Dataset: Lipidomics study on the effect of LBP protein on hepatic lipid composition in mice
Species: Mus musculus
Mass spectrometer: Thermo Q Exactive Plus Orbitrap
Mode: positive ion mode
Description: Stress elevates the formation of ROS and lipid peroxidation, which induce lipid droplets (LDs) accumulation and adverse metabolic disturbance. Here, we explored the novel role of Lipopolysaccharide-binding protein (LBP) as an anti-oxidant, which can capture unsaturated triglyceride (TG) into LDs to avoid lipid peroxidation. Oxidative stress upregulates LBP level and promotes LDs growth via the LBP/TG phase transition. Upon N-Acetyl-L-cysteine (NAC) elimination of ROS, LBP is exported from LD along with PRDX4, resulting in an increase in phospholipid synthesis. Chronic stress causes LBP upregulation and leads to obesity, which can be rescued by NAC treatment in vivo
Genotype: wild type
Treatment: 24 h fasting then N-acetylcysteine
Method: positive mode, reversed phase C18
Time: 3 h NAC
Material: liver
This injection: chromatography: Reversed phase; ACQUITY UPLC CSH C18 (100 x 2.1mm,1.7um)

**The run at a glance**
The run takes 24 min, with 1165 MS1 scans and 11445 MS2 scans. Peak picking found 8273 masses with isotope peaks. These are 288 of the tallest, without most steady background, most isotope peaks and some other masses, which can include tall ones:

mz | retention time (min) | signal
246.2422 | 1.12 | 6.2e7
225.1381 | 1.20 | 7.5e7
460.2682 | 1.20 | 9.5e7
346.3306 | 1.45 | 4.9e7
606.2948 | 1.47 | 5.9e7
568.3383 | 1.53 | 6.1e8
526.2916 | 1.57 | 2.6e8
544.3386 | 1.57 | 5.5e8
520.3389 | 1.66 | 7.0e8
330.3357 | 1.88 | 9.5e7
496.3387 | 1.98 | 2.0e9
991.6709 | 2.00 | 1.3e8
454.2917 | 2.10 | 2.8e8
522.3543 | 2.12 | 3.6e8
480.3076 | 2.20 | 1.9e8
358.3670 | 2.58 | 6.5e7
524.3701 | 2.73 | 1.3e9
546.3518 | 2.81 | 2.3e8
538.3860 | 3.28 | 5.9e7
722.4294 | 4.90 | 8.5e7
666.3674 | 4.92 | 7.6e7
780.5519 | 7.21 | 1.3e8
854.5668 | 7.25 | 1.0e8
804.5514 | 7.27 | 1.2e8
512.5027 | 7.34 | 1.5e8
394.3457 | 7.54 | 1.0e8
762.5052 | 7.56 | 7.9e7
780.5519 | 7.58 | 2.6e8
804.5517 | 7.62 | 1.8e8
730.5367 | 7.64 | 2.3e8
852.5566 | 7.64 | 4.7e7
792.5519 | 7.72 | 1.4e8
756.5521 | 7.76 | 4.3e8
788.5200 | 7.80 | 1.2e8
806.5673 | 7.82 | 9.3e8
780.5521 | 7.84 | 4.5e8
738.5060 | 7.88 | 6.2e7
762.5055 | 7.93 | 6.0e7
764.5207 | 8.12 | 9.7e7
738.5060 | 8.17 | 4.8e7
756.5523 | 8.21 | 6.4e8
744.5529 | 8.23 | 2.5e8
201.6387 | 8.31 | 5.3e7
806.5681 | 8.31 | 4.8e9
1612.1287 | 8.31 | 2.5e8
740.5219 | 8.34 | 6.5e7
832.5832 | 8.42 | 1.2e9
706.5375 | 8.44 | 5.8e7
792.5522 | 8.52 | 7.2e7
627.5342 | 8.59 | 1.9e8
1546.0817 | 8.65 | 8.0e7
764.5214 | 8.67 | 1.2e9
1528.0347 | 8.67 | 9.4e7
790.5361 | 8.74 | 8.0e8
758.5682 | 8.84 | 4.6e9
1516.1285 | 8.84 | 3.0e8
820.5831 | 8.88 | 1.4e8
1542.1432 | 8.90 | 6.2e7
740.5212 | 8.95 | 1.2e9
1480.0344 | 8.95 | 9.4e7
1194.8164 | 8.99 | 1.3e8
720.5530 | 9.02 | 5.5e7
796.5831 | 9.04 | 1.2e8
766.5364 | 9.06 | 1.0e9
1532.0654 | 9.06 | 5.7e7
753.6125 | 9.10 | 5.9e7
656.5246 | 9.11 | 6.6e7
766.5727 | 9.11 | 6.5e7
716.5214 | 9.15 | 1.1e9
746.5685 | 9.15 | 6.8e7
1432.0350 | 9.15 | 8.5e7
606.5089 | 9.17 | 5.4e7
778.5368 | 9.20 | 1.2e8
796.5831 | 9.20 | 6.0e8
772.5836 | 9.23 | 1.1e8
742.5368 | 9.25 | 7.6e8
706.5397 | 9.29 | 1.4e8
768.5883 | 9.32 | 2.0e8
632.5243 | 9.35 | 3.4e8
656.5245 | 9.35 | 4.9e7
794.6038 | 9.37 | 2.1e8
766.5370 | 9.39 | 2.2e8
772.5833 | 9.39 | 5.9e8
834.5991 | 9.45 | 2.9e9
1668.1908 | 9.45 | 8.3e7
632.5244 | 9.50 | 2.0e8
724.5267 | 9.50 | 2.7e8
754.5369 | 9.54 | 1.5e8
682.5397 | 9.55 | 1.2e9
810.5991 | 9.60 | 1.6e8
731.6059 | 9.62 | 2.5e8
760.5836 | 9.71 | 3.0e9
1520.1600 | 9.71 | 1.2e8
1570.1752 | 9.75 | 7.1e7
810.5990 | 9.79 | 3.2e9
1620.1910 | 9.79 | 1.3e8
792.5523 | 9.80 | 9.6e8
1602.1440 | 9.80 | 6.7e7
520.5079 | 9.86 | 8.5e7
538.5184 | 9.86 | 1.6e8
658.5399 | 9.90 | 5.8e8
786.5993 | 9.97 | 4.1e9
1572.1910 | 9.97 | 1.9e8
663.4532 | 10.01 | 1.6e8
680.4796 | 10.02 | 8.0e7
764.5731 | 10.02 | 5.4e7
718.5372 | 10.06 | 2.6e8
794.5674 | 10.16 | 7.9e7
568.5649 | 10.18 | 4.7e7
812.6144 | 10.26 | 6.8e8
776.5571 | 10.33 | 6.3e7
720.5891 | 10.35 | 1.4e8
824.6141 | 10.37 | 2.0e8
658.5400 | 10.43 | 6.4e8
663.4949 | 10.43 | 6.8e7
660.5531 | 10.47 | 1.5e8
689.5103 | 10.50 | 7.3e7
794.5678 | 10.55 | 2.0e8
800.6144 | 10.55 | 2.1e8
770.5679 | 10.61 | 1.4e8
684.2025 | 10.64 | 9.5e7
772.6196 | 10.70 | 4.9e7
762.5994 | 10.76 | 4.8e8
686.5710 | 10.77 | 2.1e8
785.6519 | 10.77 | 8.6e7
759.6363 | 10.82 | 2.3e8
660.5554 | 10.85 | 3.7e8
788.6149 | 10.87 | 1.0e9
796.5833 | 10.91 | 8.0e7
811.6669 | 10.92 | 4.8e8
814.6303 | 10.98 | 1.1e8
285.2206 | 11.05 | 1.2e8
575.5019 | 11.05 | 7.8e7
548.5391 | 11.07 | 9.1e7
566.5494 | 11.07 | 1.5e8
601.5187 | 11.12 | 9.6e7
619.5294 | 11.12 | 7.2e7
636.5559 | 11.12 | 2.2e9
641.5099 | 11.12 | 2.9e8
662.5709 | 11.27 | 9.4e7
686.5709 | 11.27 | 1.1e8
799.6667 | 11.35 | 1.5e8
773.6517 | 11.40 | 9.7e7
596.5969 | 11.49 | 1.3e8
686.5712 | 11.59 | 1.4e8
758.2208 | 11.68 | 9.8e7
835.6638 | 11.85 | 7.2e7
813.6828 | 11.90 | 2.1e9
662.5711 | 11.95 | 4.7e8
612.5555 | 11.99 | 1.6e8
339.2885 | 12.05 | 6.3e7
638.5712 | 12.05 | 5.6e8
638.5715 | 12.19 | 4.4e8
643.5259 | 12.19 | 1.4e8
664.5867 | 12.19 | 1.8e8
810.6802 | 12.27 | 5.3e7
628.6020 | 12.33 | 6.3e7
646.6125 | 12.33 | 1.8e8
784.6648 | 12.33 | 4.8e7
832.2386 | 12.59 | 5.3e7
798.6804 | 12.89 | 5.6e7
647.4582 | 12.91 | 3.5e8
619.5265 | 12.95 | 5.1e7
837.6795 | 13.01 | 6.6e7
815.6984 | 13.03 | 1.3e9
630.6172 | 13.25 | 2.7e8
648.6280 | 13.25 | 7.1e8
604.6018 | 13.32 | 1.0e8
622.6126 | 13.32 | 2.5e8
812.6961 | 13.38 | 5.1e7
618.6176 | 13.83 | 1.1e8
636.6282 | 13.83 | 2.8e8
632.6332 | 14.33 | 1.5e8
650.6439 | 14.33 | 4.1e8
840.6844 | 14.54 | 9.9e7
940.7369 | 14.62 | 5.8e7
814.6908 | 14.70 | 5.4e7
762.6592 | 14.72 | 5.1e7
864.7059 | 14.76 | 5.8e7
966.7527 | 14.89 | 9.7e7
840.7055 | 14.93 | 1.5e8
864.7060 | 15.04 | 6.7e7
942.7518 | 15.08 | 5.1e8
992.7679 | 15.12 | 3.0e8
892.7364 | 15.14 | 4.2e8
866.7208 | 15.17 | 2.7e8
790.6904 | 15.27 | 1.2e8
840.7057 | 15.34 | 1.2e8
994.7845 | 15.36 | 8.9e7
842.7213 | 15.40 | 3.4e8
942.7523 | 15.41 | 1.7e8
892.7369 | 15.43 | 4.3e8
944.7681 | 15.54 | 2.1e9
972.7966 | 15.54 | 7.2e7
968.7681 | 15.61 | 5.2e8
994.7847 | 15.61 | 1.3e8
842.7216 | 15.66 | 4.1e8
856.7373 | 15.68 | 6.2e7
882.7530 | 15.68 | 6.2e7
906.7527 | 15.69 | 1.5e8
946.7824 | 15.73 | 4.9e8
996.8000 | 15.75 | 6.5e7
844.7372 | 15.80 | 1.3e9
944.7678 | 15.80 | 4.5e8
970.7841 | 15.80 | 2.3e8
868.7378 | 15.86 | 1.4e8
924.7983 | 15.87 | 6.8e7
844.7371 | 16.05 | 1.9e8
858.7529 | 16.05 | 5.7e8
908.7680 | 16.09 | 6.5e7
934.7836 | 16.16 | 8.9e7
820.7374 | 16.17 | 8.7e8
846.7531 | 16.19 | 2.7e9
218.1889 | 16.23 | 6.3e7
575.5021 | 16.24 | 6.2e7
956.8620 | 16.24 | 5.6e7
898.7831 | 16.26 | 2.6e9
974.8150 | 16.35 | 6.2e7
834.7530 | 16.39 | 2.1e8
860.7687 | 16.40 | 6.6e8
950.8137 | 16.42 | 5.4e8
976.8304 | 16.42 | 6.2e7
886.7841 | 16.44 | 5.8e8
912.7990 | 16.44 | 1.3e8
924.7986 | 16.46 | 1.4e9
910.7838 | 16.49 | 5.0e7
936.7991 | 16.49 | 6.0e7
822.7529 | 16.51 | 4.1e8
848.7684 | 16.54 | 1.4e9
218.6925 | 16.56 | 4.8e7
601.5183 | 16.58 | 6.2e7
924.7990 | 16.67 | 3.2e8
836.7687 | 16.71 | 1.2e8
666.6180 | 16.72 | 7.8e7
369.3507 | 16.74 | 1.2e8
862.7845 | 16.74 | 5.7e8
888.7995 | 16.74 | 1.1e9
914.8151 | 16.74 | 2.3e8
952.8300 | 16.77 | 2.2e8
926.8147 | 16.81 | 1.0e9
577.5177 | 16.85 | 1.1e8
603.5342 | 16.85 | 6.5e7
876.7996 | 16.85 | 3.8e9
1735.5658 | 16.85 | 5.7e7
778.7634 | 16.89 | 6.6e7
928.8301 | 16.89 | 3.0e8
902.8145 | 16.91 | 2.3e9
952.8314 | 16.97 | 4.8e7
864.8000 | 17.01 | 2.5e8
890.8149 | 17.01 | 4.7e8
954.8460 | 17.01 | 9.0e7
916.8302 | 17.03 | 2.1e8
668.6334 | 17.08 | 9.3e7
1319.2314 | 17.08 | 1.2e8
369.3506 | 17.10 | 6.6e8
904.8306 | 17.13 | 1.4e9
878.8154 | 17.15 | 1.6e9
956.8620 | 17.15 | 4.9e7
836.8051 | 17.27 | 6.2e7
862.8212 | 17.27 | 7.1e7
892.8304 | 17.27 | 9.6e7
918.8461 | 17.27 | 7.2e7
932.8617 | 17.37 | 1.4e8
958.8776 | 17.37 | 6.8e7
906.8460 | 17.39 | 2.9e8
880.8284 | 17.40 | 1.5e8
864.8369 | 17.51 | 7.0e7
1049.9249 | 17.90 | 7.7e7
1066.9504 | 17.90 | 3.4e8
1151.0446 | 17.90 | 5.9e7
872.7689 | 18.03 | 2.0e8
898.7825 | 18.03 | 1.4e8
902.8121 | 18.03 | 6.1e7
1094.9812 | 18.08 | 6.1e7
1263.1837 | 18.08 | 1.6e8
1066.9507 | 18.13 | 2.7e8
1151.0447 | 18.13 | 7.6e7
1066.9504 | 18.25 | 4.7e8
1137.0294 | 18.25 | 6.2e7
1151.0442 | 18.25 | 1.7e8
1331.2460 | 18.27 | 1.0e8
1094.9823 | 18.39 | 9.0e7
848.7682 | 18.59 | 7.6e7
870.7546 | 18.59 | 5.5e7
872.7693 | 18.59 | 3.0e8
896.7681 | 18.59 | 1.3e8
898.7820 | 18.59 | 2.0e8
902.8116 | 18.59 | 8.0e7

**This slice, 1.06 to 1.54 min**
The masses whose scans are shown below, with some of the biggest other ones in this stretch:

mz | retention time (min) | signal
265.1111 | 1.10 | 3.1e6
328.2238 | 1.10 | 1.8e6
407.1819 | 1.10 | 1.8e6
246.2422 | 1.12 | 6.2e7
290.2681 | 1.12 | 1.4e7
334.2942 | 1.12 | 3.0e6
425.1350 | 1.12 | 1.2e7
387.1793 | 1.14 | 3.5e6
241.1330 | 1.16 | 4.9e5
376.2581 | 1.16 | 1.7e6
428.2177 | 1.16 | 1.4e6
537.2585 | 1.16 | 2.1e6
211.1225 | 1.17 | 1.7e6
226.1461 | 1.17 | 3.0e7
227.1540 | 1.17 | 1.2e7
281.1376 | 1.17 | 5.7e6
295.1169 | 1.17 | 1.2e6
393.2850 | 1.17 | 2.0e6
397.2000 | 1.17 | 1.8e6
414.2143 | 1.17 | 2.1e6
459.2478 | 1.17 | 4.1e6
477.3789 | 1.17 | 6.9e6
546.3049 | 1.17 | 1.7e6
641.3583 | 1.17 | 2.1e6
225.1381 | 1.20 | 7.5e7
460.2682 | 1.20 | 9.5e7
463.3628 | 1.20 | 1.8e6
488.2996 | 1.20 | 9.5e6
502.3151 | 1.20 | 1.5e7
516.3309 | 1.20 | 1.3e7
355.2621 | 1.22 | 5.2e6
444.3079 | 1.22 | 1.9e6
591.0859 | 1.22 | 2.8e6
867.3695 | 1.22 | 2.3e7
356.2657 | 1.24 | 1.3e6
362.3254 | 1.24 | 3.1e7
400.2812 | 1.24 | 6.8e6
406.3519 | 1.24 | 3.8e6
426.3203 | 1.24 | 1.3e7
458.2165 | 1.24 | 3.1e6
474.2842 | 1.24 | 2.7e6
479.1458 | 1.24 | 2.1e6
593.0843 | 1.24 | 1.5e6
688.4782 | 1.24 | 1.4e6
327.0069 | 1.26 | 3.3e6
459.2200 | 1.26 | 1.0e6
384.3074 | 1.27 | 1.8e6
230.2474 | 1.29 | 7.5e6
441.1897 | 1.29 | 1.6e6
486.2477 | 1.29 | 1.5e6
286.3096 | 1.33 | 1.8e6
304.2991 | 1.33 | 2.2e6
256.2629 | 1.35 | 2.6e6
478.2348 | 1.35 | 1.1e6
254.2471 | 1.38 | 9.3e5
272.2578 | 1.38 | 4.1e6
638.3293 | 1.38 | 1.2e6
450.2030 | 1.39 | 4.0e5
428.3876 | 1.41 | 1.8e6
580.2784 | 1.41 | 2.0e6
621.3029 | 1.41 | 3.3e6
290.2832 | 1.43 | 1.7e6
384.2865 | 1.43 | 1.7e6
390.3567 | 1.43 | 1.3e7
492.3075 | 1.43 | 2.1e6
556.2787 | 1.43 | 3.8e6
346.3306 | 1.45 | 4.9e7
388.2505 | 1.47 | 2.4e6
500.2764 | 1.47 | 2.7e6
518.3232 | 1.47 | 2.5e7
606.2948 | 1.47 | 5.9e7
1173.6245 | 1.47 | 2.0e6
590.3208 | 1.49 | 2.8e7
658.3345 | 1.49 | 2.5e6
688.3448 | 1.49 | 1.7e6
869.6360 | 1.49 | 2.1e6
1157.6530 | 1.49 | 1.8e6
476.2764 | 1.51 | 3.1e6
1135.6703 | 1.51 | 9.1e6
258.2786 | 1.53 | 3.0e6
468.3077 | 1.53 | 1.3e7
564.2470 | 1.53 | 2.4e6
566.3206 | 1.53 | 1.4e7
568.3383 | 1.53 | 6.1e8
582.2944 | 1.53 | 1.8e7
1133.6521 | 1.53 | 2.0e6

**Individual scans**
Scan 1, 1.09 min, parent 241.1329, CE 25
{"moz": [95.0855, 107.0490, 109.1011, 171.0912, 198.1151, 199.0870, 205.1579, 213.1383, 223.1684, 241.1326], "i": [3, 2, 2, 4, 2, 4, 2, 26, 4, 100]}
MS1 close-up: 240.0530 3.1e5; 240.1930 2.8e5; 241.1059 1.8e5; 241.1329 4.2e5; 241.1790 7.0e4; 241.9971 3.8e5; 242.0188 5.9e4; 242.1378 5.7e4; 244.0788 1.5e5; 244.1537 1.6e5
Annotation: Mass differences fit CO to 213.1383, C3H6 to 199.0870. Tentative formulas, best first: C15H17N2O+, score 0.82. The first would be C15H16N2O as [M+H]+. Under C15H17N2O+: peaks explained: 213.1383 C14H17N2+, 199.0870 C12H11N2O+, 171.0912 C11H11N2+, 109.1011 C8H13+, 107.0490 C7H7O+, 95.0855 C7H11+.

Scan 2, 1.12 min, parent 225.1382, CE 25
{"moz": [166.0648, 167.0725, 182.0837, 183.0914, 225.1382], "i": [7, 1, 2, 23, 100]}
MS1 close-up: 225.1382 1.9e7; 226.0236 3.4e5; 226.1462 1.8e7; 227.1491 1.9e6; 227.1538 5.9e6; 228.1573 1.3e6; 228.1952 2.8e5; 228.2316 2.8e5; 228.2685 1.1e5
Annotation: Ion C15H17N2+, likely [M+H]+ of C15H16N2; structure open. Confidence 0.99.

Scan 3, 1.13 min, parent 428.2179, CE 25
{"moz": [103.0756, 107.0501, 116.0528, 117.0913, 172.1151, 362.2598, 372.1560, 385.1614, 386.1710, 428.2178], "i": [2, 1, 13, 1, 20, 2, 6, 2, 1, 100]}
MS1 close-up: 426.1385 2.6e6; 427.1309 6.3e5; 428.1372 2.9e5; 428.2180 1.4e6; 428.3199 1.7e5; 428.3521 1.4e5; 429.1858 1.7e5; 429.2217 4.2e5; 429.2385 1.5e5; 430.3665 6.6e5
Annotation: Mass differences fit C4H8 to 372.1560. Fragments with one fitting formula: 107.0501 C7H7O+, 103.0756 C5H11O2+.

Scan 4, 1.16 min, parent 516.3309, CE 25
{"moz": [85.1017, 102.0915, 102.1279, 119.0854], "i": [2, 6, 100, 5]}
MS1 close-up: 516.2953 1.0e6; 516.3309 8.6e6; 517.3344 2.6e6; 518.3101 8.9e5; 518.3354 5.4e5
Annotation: Precursor ion composition C30H46NO6+; no structure assigned.

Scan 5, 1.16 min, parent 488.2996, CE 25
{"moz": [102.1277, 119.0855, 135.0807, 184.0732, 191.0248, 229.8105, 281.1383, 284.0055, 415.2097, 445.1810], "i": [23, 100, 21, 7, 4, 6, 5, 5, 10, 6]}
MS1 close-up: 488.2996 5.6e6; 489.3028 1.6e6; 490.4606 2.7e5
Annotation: Assigned product ions: 281.1383 C15H21O5+, 135.0807 C9H11O+, 119.0855 C9H11+, 102.1277 C6H16N+. Composition C28H42NO6+; not identified further. Confidence 0.96.

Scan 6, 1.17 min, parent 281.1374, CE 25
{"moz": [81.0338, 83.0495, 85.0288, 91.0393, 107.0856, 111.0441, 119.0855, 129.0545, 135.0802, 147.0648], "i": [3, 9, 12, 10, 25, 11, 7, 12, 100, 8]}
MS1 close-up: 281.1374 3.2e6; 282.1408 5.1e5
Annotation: Composition C15H21O5+; not identified further. Confidence 0.99.
Ranked candidates for C15H22O6 [M+H-H2O]+:
Cc1ccc(C2OC(CO)C(O)C(C(O)CO)O2)cc1C 9%
Cc1ccc(C2OCC(O)C(C(O)C(O)CO)O2)c(C)c1 5%
none of these 86%

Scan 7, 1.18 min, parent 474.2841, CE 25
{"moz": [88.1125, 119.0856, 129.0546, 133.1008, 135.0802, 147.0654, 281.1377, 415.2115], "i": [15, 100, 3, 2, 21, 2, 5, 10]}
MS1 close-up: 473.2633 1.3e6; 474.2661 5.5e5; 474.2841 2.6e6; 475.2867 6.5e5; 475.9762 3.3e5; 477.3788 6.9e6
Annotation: Peaks explained: 415.2115 C24H31O6+, 135.0802 C9H11O+, 119.0856 C9H11+, 88.1125 C5H14N+. Composition C27H40NO6+; not identified further. Confidence 0.91.

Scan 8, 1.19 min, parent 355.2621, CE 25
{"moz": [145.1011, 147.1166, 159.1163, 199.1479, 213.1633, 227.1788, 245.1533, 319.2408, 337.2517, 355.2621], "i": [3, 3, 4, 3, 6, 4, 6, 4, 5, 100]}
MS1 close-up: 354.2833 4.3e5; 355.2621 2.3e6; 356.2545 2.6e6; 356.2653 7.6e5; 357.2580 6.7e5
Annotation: Composition C24H35O2+; not identified further. Confidence 1.00.

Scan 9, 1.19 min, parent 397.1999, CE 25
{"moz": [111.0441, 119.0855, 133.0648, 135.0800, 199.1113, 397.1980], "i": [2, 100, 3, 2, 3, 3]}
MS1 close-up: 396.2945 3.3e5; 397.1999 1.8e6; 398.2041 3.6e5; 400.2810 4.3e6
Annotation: Composition C24H29O5+; not identified further. Confidence 0.96.

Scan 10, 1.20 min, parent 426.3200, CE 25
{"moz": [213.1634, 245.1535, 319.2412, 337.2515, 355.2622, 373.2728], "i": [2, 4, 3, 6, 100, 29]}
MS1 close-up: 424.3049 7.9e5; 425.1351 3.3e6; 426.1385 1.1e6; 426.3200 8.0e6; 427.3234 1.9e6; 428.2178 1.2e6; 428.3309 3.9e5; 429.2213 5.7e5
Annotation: [M+NH4]+ of C24H40O5; best candidate, uncertain: cholic acid, CC(CCC(=O)O)C1CCC2C3C(O)CC4CC(O)CCC4(C)C3CC(O)C12C.

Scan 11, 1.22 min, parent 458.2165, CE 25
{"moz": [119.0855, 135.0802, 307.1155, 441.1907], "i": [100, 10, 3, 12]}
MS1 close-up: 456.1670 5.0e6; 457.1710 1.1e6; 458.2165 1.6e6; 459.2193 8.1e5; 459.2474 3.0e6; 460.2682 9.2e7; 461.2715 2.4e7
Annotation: Fragment formulas: 441.1907 C25H29O7+, 135.0802 C9H11O+, 119.0855 C9H11+. Best ion formula, uncertain: C25H32NO7+. Confidence 0.74.

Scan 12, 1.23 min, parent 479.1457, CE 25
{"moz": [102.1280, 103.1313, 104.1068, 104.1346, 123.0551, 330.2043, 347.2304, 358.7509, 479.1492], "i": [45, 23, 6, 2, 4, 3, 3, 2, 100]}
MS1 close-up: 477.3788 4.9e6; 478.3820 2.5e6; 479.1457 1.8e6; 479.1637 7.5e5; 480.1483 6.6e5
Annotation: Comes out with scan 11, and together they fit one molecule, C25H28O7, as [M+NH4]+ there and [M+K]+ here. That would make the ion C25H28KO7+.

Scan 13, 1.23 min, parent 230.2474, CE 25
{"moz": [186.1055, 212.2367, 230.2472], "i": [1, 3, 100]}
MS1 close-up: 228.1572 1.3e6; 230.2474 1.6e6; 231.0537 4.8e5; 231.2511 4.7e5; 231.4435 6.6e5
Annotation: Mass differences fit H2O to 212.2367. Composition C14H32NO+; not identified further. This scan alone may not settle the call. Confidence 0.96.
Ranked candidates for C14H31NO [M+H]+:
14-aminotetradecan-1-ol, NCCCCCCCCCCCCCCO 20%
12-(dimethylamino)dodecan-6-ol, CCCCCC(O)CCCCCCN(C)C 9%
none of these 71%

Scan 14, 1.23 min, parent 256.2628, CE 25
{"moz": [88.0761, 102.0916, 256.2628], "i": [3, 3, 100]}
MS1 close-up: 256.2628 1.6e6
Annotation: Fragments: 102.0916 C5H12NO+, 88.0761 C4H10NO+. Ion C16H34NO+, likely [M+H]+ of C16H33NO; structure open. Confidence 0.89.

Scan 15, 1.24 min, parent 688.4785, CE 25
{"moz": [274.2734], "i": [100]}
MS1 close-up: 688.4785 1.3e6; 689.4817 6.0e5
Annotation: Tentative formulas, best first: C40H66NO8+, score 0.42.

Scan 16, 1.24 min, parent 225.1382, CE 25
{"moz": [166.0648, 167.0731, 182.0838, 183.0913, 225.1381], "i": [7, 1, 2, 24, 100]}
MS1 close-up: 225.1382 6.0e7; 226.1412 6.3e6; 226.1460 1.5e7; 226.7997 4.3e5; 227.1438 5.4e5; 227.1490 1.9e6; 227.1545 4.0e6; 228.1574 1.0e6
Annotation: Ion C15H17N2+, likely [M+H]+ of C15H16N2; structure open. Confidence 0.99.

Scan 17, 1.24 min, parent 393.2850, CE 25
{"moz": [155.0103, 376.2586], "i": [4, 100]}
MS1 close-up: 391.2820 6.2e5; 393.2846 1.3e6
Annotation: Best ion formula, uncertain: C21H37N4O3+. Confidence 0.72.

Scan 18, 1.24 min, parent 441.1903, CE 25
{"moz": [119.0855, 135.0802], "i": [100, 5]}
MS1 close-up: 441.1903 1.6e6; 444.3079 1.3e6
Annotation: Elutes with scan 11, and together they fit one molecule, C25H28O7, as [M+NH4]+ there and [M+H]+ here. So this ion is probably C25H29O7+.

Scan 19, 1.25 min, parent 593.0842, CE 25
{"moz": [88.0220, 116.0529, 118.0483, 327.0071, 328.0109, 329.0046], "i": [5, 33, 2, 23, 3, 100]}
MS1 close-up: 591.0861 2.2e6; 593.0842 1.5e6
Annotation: Tentative formulas, best first: C28H21N2O11S+, score 0.16.

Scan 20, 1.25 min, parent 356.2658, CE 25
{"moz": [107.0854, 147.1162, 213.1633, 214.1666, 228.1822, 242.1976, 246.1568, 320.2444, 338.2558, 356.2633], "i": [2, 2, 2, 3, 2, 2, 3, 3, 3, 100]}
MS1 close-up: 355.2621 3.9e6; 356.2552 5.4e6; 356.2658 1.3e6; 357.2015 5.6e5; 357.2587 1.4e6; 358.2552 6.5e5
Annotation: Mass differences fit H2O to 338.2558. Fragments with one fitting formula: 107.0854 C8H11+. The spectrum may be mixed.

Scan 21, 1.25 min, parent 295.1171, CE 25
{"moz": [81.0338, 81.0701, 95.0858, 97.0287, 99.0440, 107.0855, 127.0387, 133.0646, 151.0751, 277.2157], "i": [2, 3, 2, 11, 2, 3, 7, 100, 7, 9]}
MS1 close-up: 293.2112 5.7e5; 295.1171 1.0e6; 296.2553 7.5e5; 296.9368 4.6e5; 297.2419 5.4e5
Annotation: Composition C15H19O6+; not identified further. Confidence 1.00.

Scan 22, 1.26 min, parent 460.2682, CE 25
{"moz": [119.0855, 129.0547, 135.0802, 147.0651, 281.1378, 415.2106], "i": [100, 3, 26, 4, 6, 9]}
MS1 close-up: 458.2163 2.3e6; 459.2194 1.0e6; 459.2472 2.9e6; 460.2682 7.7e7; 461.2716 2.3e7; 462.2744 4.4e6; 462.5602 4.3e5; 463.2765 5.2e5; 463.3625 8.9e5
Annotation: Fragments with one fitting formula: 119.0855 C9H11+. Tentative formulas, best first: C26H38NO6+, score 0.89.

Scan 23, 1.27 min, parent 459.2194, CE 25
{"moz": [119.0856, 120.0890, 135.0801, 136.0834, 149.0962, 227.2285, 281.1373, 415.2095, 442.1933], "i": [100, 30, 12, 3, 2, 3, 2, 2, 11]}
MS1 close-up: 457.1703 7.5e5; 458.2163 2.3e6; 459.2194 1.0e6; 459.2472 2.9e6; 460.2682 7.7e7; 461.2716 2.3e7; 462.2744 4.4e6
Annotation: Best ion formula, uncertain: C25H32NO7+. The selected precursor is its M+1 isotope peak. Confidence 0.71. The spectrum may be mixed.

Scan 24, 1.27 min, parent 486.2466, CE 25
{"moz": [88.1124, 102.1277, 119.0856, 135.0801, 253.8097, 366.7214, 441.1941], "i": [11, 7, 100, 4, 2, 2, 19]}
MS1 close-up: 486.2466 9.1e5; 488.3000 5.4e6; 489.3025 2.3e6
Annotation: Fragments with one fitting formula: 119.0856 C9H11+, 102.1277 C6H16N+, 88.1124 C5H14N+.

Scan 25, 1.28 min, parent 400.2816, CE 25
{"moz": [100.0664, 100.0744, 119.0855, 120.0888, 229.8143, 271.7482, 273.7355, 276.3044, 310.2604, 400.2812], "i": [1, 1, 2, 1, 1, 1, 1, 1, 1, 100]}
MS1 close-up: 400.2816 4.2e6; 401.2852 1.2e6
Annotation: Composition C20H43KNO4+; not identified further. Another ion of the same compound would help confirm this.

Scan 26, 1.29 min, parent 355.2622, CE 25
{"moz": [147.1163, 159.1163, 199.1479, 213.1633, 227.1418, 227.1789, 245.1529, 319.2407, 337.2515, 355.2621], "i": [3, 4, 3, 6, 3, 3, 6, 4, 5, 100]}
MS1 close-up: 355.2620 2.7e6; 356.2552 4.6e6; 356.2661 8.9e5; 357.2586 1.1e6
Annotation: Assigned product ions: 227.1789 C17H23+, 213.1633 C16H21+, 199.1479 C15H19+, 159.1163 C12H15+. Ion C24H35O2+, likely [M+H-2H2O]+ of C24H38O4; structure open. Confidence 0.86.
Ranked candidates for C24H38O4 [M+H-2H2O]+:
Apocholic acid, CC(CCC(=O)O)C1CCC2=C3CCC4CC(O)CCC4(C)C3CC(O)C21C 14%
CC(CCC(=O)O)C1CCC2C3C(O)CC4CCC=CC4(C)C3CC(O)C12C 8%
none of these 78%

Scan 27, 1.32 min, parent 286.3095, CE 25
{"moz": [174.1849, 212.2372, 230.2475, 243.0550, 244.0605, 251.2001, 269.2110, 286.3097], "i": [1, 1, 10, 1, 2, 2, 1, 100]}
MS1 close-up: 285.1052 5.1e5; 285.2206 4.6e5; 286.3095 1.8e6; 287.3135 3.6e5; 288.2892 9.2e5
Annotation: Mass differences fit C4H8 to 230.2475. Best ion formula, uncertain: C18H40NO+. Confidence 0.65.

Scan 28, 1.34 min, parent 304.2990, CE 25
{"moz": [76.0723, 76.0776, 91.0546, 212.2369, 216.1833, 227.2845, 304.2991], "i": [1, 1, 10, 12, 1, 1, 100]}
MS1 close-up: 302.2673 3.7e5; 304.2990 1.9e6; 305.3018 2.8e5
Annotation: Composition C21H38N+; not identified further. Confidence 1.00.

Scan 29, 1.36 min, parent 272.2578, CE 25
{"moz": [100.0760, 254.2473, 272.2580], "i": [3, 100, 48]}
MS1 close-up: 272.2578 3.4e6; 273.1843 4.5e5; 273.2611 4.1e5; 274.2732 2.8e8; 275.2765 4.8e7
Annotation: Ion C16H34NO2+, likely [M+H]+ of C16H33NO2; structure open. Confidence 0.98.

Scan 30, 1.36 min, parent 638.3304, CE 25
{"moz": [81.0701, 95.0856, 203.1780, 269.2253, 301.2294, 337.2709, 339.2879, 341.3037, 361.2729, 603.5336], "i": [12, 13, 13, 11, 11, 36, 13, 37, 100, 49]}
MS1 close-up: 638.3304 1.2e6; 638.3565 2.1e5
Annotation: Best ion formula, uncertain: C29H53NO12P+. This scan alone may not settle the call.

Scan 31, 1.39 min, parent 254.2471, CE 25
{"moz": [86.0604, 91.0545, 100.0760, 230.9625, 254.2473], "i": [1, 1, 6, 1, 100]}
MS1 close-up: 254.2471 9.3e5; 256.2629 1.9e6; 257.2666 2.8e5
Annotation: Appears at about the same time as scan 29, and together they fit one molecule, C16H33NO2, as [M+H]+ there and [M+H-H2O]+ here. That would make the ion C16H32NO+.

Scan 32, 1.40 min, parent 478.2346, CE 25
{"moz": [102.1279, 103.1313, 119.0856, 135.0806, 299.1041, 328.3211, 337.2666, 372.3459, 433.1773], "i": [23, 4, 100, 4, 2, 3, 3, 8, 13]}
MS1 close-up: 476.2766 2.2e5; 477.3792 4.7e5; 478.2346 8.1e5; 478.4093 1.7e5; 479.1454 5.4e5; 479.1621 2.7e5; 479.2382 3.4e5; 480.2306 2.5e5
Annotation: Mass differences fit C2H7N to 433.1773. Fragments with one fitting formula: 119.0856 C9H11+, 102.1279 C6H16N+. Tentative formulas, best first: C26H37ClNO5+, score 0.21.

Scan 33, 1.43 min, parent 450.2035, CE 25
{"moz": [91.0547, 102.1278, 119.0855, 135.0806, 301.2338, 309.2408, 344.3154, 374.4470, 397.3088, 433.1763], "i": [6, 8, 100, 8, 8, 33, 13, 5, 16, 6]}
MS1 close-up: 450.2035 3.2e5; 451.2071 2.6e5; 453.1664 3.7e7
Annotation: Fragments with one fitting formula: 135.0806 C9H11O+, 119.0855 C9H11+, 102.1278 C6H16N+, 91.0547 C7H7+.

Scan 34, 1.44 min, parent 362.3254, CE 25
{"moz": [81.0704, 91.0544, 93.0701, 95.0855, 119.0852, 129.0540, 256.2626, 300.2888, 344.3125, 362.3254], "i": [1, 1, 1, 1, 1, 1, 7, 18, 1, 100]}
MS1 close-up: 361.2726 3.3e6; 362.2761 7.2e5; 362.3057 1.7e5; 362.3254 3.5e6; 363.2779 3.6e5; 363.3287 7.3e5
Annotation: Comes out with scan 25, and together they fit one molecule, C20H43NO4, as [M+K]+ there and [M+H]+ here. That would make the ion C20H44NO4+.

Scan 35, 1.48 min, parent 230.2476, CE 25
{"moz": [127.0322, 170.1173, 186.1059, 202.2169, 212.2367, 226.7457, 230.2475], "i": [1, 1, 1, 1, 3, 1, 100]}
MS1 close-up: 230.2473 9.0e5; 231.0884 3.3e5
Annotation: Mass differences fit C2H4 to 202.2169. Composition C14H32NO+; not identified further.

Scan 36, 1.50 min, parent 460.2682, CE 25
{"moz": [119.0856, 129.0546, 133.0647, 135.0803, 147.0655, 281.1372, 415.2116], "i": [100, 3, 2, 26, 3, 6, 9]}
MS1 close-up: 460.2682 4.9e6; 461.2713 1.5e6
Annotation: Tentative formulas, best first: C26H38NO6+, score 0.87. Under C26H38NO6+: assigned ions: 135.0803 C9H11O+, 119.0856 C9H11+.

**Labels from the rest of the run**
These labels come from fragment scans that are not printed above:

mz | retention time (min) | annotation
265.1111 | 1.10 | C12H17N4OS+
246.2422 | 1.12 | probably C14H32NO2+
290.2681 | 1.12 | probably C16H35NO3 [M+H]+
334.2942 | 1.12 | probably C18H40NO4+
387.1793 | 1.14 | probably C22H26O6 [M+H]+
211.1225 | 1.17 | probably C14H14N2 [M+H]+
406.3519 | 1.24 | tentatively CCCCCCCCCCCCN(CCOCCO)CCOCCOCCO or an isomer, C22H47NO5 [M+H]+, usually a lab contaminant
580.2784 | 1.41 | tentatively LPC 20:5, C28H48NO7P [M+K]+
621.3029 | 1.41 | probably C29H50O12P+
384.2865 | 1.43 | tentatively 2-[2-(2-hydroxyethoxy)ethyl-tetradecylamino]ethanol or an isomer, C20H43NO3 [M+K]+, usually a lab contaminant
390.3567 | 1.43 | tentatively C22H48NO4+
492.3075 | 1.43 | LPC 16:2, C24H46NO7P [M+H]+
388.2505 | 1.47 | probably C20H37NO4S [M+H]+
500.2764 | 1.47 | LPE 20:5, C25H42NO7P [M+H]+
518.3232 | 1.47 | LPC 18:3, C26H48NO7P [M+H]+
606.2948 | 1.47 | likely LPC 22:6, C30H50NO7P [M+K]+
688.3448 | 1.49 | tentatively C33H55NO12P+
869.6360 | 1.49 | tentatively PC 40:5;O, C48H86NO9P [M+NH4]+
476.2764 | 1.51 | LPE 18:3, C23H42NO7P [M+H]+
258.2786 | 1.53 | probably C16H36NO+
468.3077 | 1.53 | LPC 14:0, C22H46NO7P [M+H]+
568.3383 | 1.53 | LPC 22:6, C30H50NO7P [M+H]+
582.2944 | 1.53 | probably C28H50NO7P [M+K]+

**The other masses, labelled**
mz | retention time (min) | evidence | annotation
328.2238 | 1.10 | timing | probably [M+K]+ of the molecule that gives 290.2681 (C16H35NO3)
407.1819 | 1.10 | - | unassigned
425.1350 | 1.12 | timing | probably [M+K]+ of the molecule that gives 387.1793 (C22H26O6)
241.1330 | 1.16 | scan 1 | unassigned
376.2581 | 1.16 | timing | probably [M+H]+ of the molecule that gives 393.2850 (tentatively C21H33N3O3)
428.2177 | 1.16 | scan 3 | unassigned
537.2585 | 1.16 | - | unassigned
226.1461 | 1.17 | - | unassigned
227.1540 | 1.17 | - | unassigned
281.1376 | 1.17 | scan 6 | C15H21O5+
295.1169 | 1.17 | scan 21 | C15H19O6+
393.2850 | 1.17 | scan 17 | tentatively C21H37N4O3+, which with 376.2581 and 414.2143 fits [M+NH4]+ of C21H33N3O3
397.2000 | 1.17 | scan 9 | C24H29O5+
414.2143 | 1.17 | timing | probably [M+K]+ of the molecule that gives 393.2850 (tentatively C21H33N3O3)
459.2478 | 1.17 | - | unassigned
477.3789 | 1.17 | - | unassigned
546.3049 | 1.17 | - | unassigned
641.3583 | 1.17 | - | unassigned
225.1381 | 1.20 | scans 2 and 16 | probably C15H16N2 [M+H]+
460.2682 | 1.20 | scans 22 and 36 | unassigned
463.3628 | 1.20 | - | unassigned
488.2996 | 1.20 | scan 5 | C28H42NO6+
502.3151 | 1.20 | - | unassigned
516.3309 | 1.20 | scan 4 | C30H46NO6+
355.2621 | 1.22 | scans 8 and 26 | probably C24H38O4 [M+H-2H2O]+
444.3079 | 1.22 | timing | probably [M+K]+ of the molecule that gives 406.3519 (tentatively CCCCCCCCCCCCN(CCOCCO)CCOCCOCCO or an isomer), usually a lab contaminant
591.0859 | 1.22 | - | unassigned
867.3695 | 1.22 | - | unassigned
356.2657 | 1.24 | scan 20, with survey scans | probably an isotope peak of 355.2621
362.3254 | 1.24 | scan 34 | tentatively C20H44NO4+, which with 384.3074 and 400.2812 fits [M+H]+ of C20H43NO4
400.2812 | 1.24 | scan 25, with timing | probably [M+K]+ of the molecule that gives 362.3254 (tentatively C20H43NO4)
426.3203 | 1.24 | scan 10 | tentatively cholic acid, C24H40O5 [M+NH4]+
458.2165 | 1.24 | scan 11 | tentatively C25H32NO7+, which with 441.1897 and 479.1458 fits [M+NH4]+ of C25H28O7
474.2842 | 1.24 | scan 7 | C27H40NO6+
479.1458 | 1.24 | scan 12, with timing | probably [M+K]+ of the molecule that gives 458.2165 (tentatively C25H28O7)
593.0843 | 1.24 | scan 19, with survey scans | probably an isotope peak of 591.0859
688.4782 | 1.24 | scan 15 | unassigned
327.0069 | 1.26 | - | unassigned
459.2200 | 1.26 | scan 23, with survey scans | probably an isotope peak of 458.2165
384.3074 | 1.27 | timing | probably [M+Na]+ of the molecule that gives 362.3254 (tentatively C20H43NO4)
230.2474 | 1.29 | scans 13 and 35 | probably C14H32NO+
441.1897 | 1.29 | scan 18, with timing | probably [M+H]+ of the molecule that gives 458.2165 (tentatively C25H28O7)
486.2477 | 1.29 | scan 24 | unassigned
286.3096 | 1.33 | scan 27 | tentatively C18H40NO+
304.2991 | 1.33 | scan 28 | C21H38N+
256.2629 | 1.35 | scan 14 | probably C16H33NO [M+H]+
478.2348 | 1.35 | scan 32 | unassigned
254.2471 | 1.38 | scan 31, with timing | probably [M+H-H2O]+ of the molecule that gives 272.2578 (C16H33NO2)
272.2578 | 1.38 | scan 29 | probably C16H33NO2 [M+H]+
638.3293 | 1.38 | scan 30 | tentatively C29H53NO12P+
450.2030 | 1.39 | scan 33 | unassigned
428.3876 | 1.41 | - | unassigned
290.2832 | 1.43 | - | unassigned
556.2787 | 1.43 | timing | probably [M+K]+ of the molecule that gives 518.3232 (LPC 18:3)
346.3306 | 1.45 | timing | probably [M+H]+ of the molecule that gives 384.2865 (C20H43NO3), usually a lab contaminant
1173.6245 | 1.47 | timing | probably [2M+K]+ of the molecule that gives 606.2948 (likely LPC 22:6)
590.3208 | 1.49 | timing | probably [M+Na]+ of the molecule that gives 568.3383 (LPC 22:6)
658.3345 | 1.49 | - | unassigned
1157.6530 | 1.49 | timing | probably [2M+Na]+ of the molecule that gives 568.3383 (LPC 22:6)
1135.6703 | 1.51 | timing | probably [2M+H]+ of the molecule that gives 568.3383 (LPC 22:6)
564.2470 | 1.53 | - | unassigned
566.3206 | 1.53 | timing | probably [M+Na]+ of the molecule that gives 582.2944 (C28H50NO7P)
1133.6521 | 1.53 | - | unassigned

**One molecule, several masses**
- At 1.12 min, 2 masses probably come from one molecule, C16H35NO3: 290.2681 [M+H]+ and 328.2238 [M+K]+.
- At 1.14 min, 2 masses probably come from one molecule, C22H26O6: 387.1793 [M+H]+ and 425.1350 [M+K]+.
- At 1.17 min, 3 masses probably come from one molecule, C21H33N3O3: 393.2850 [M+NH4]+, 376.2581 [M+H]+ and 414.2143 [M+K]+.
- At 1.24 min, 2 masses probably come from one molecule, tentatively CCCCCCCCCCCCN(CCOCCO)CCOCCOCCO or an isomer (C22H47NO5), usually a lab contaminant: 406.3519 [M+H]+ and 444.3079 [M+K]+.
- At 1.24 min, 3 masses probably come from one molecule, C20H43NO4: 362.3254 [M+H]+, 384.3074 [M+Na]+ and 400.2812 [M+K]+.
- At 1.24 min, 3 masses probably come from one molecule, C25H28O7: 458.2165 [M+NH4]+, 441.1897 [M+H]+ and 479.1458 [M+K]+.
- At 1.38 min, 2 masses probably come from one molecule, C16H33NO2: 272.2578 [M+H]+ and 254.2471 [M+H-H2O]+.
- At 1.43 min, 2 masses probably come from one molecule, tentatively 2-[2-(2-hydroxyethoxy)ethyl-tetradecylamino]ethanol or an isomer (C20H43NO3), usually a lab contaminant: 384.2865 [M+K]+ and 346.3306 [M+H]+.
- At 1.47 min, 2 masses probably come from one molecule, likely LPC 22:6 (C30H50NO7P): 606.2948 [M+K]+ and 1173.6245 [2M+K]+.
- At 1.47 min, 2 masses probably come from one molecule, LPC 18:3 (C26H48NO7P): 518.3232 [M+H]+ and 556.2787 [M+K]+.
- At 1.53 min, 4 masses probably come from one molecule, LPC 22:6 (C30H50NO7P): 568.3383 [M+H]+, 590.3208 [M+Na]+, 1135.6703 [2M+H]+ and 1157.6530 [2M+Na]+.
- At 1.53 min, 2 masses probably come from one molecule, C28H50NO7P: 582.2944 [M+K]+ and 566.3206 [M+Na]+.